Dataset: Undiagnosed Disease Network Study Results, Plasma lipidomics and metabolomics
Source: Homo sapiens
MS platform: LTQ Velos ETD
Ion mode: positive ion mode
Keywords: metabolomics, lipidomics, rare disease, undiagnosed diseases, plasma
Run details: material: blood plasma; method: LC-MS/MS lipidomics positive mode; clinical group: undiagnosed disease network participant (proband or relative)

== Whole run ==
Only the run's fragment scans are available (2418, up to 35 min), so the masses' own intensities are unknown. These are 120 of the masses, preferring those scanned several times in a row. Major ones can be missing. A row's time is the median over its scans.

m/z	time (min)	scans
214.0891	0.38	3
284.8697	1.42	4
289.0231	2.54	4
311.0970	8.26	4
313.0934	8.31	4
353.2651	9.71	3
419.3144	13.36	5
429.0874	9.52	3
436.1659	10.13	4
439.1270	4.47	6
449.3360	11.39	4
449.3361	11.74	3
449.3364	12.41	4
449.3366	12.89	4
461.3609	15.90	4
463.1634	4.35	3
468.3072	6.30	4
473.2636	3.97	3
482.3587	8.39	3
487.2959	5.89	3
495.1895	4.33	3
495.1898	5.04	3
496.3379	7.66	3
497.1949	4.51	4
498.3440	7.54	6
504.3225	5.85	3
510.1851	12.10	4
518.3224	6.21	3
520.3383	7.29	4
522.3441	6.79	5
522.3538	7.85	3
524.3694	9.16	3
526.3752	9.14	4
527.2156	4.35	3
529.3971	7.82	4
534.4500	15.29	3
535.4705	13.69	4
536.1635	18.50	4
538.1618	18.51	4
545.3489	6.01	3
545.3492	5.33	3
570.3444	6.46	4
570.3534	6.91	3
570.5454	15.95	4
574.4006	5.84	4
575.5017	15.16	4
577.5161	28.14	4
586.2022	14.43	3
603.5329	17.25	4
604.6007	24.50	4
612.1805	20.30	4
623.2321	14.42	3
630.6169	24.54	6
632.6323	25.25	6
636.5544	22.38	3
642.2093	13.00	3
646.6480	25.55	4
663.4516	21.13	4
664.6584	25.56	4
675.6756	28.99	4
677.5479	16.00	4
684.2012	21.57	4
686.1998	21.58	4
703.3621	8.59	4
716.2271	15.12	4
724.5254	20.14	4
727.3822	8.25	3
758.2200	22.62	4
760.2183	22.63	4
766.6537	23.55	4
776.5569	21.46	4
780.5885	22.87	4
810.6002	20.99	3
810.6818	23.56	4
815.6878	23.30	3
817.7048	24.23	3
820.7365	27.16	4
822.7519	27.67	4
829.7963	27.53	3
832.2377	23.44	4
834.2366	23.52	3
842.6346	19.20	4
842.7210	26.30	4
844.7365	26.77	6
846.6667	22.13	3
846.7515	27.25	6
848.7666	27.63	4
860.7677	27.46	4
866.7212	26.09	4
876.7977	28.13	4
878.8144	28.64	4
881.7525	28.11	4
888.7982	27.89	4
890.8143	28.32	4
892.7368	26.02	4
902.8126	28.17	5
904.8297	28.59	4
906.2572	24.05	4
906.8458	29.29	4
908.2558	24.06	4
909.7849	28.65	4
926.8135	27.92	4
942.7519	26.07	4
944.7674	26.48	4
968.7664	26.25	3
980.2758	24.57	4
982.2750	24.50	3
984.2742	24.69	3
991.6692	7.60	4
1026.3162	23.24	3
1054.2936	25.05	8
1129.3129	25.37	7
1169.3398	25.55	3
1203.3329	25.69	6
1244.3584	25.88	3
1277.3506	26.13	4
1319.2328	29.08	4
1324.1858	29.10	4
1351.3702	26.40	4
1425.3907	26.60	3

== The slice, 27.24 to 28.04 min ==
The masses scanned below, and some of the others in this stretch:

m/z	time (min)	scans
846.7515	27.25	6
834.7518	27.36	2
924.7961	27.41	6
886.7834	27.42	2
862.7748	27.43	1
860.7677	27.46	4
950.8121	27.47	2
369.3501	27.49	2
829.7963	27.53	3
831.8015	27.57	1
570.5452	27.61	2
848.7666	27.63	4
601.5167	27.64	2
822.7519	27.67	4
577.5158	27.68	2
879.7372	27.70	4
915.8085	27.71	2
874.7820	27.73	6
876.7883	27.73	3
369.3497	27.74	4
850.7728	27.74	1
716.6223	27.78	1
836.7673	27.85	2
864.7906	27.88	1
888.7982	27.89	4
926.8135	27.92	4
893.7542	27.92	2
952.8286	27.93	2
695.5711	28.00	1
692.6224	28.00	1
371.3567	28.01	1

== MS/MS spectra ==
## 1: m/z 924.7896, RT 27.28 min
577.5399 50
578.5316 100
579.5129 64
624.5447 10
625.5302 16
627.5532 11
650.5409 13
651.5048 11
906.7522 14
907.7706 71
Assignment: The ion is C59H104NO6+. What was isolated is the M+2 isotope of that ion.

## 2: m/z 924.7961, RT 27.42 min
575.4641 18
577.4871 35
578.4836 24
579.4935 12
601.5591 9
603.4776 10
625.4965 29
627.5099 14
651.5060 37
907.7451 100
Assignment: Best ion formula, uncertain: C59H106NO6+. This scan alone may not settle the call. Much of the strong signal is not assigned to this ion.

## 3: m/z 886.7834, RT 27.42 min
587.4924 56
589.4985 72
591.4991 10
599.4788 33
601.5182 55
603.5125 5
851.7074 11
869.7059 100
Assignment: The ion is C56H104NO6+. Much of the strong signal is not assigned to this ion.

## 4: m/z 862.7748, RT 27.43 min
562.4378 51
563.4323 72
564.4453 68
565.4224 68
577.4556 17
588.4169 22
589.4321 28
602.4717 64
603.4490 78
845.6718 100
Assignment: The ion is C54H102NO6+. What was isolated is the M+2 isotope of that ion.

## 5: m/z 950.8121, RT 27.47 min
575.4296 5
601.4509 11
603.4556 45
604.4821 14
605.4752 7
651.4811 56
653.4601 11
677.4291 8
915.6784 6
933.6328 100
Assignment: Best ion formula, uncertain: C61H108NO6+. This scan alone may not settle the call. Much of the strong signal is not assigned to this ion.

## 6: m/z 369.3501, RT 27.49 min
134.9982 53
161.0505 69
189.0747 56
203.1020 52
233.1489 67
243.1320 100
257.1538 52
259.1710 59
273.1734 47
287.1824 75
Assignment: The ion is C27H45+. This scan alone may not settle the call. Much of the strong signal is not assigned to this ion.

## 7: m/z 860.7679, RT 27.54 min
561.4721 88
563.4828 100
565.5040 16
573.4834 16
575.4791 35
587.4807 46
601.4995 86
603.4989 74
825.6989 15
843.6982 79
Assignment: The ion is C54H102NO6+. Much of the strong signal is not assigned to this ion.

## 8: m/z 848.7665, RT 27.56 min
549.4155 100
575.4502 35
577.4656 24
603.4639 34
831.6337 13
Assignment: Best ion formula, uncertain: C53H102NO6+. This scan alone may not settle the call. Much of the strong signal is not assigned to this ion.

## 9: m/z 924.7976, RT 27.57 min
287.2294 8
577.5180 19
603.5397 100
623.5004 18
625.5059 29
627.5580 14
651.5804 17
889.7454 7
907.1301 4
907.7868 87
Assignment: The ion is C59H106NO6+. This scan alone may not settle the call.

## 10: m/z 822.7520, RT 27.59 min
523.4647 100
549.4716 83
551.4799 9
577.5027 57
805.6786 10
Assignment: Best ion formula, uncertain: C51H100NO6+. This scan alone may not settle the call.

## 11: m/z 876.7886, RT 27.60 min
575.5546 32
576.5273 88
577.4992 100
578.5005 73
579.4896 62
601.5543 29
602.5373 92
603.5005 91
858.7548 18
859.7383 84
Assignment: Best ion formula, uncertain: C55H104NO6+. What was isolated is the M+2 isotope of that ion.

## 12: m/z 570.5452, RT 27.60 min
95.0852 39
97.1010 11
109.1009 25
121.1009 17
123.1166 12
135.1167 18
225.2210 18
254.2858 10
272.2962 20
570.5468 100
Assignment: Small ions: 135.1167 C10H15+, 123.1166 C9H15+, 121.1009 C9H13+, 109.1009 C8H13+, 97.1010 C7H13+, 95.0852 C7H11+. Formula: undetermined. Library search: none.

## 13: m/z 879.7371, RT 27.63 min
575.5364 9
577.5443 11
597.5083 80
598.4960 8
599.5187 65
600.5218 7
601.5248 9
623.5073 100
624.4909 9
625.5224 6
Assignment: The ion is C55H100NaO6+. This scan alone may not settle the call.

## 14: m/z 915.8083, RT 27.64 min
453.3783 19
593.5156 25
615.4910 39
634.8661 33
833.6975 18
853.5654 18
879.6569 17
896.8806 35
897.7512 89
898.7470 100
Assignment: The ion is C57H107N2O6+. This ion alone may not settle the call.

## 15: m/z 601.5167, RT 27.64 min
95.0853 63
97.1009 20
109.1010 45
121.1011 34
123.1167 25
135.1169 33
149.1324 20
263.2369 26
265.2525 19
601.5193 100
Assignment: Best ion formula, uncertain: C39H69O4+.
Peak formulas, by exact mass:
  95.0853 C7H11+
  97.1009 C7H13+
  109.1010 C8H13+
  121.1011 C9H13+
  123.1167 C9H15+
  135.1169 C10H15+
  149.1324 C11H17+
  263.2369 C18H31O+
  265.2525 C18H33O+
  601.5193 C39H69O4+ precursor

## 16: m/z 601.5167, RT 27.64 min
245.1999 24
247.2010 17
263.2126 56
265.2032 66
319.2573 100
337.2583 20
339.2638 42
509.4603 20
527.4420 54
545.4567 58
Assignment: Best ion formula, uncertain: C39H69O4+. This scan alone may not settle the call. Much of the strong signal is not assigned to this ion.

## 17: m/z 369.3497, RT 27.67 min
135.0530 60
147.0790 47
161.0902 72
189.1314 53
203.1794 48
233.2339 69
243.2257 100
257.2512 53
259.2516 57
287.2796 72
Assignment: The ion is C27H45+. This scan alone may not settle the call. Much of the strong signal is not assigned to this ion.

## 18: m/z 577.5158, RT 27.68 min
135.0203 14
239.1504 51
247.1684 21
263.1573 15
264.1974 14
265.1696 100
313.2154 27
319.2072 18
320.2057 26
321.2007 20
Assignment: The ion is C37H69O4+. This scan alone may not settle the call. Much of the strong signal is not assigned to this ion.

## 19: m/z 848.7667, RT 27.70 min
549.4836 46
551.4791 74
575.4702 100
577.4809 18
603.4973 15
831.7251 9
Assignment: Best ion formula, uncertain: C53H102NO6+. Much of the strong signal is not assigned to this ion.

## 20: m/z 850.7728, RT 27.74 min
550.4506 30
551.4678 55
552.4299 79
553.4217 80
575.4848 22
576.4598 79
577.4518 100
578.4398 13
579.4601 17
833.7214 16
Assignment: The ion is C53H102NO6+. What was isolated is the M+2 isotope of that ion.

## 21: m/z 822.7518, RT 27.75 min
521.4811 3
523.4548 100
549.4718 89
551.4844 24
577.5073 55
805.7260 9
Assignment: The ion is C51H100NO6+.

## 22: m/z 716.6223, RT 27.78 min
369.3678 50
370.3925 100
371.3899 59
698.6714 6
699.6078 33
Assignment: Best ion formula, uncertain: C49H80NO2+. What was isolated is the M+2 isotope of that ion.

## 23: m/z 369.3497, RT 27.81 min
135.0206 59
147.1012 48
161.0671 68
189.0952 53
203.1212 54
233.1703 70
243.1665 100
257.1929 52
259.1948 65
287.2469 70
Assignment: The ion is C27H45+. This scan alone may not settle the call. Much of the strong signal is not assigned to this ion.

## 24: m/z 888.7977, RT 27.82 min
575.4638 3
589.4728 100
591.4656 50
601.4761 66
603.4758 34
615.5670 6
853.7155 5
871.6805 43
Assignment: Best ion formula, uncertain: C56H106NO6+. This scan alone may not settle the call.

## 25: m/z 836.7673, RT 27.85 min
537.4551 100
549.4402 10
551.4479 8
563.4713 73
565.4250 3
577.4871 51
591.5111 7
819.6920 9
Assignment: The ion is C52H102NO6+. This scan alone may not settle the call. Much of the strong signal is not assigned to this ion.

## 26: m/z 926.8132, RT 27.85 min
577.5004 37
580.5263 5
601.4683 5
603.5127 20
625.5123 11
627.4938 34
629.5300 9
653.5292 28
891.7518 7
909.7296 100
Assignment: Best ion formula, uncertain: C59H108NO6+. Much of the strong signal is not assigned to this ion.

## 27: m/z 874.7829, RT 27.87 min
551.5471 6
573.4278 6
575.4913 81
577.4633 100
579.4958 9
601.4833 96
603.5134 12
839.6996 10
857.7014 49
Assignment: Best ion formula, uncertain: C55H104NO6+. Much of the strong signal is not assigned to this ion.

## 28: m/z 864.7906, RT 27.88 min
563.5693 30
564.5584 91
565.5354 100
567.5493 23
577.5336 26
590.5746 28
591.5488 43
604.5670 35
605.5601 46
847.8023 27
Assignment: Best ion formula, uncertain: C54H104NO6+. What was isolated is the M+2 isotope of that ion.

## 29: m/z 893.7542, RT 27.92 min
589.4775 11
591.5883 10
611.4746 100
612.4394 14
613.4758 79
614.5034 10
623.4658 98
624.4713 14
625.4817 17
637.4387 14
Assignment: The ion is C56H102NaO6+. This scan alone may not settle the call.

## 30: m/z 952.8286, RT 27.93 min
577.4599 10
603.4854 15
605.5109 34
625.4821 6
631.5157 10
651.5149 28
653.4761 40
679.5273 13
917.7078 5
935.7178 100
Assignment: Best ion formula, uncertain: C61H110NO6+. Much of the strong signal is not assigned to this ion.

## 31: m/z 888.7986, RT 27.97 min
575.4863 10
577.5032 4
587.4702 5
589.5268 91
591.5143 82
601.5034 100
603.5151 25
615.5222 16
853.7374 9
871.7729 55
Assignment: The ion is C56H106NO6+. Likely class: Glycerolipids. This scan alone may not settle the call.
Peak formulas, by exact mass:
  601.5034 C38H67NO4+•
  615.5222 C39H69NO4+•
  871.7729 C56H103O6+ (NH3 lost)

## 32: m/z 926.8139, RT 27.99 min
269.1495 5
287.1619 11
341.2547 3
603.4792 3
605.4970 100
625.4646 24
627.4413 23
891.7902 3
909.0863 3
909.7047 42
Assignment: The ion is C59H108NO6+. This scan alone may not settle the call.

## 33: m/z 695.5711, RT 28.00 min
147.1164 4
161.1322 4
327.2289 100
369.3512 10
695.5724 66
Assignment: Probably CE 20:4, C47H76O2, as [M+Na]+.
Peak formulas, by exact mass:
  147.1164 C11H15+
  161.1322 C12H17+
  327.2289 C20H32NaO2+
  369.3512 C27H45+
  695.5724 C47H76NaO2+ precursor

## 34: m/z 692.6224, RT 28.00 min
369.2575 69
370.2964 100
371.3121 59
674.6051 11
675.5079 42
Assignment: Best ion formula, uncertain: C47H80NO2+. What was isolated is the M+2 isotope of that ion.

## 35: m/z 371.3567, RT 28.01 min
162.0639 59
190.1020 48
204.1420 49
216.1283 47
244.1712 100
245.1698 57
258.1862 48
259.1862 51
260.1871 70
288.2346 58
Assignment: Best ion formula, uncertain: C27H45+. What was isolated is the M+2 isotope of that ion.

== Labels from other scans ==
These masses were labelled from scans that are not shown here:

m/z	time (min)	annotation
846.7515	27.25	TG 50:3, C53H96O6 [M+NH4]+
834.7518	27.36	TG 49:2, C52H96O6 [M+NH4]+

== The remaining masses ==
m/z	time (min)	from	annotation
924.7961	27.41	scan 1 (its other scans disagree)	perhaps an isotope peak of C59H104NO6+
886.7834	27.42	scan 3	probably C56H104NO6+ (the spectrum may be mixed)
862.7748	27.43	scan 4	perhaps an isotope peak of C54H102NO6+
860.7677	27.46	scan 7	probably C54H102NO6+ (the spectrum may be mixed)
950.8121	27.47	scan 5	tentatively C61H108NO6+ (the spectrum may be mixed)
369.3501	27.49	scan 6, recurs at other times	probably C27H45+ (the spectrum may be mixed) (perhaps background, or a peak's tail)
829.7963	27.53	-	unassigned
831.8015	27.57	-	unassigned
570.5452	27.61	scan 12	unassigned
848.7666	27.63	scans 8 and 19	tentatively C53H102NO6+ (the spectrum may be mixed)
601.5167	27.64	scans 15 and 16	tentatively C39H69O4+
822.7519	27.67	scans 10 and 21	tentatively C51H100NO6+
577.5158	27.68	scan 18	probably C37H69O4+ (the spectrum may be mixed)
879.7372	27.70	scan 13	probably C55H100NaO6+
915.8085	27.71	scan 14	probably C57H107N2O6+
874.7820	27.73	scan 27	tentatively C55H104NO6+ (the spectrum may be mixed)
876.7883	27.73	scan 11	perhaps an isotope peak of C55H104NO6+
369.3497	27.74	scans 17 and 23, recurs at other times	probably C27H45+ (the spectrum may be mixed) (perhaps background, or a peak's tail)
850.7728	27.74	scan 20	perhaps an isotope peak of C53H102NO6+
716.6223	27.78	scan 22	perhaps an isotope peak of C49H80NO2+
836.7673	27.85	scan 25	probably C52H102NO6+ (the spectrum may be mixed)
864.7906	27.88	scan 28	perhaps an isotope peak of C54H104NO6+
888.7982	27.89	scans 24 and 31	tentatively C56H106NO6+
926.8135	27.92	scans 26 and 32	tentatively C59H108NO6+ (the spectrum may be mixed)
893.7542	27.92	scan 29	probably C56H102NaO6+
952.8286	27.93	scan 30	tentatively C61H110NO6+ (the spectrum may be mixed)
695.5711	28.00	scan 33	likely CE 20:4, C47H76O2 [M+Na]+
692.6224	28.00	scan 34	perhaps an isotope peak of C47H80NO2+
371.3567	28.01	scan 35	perhaps an isotope peak of C27H45+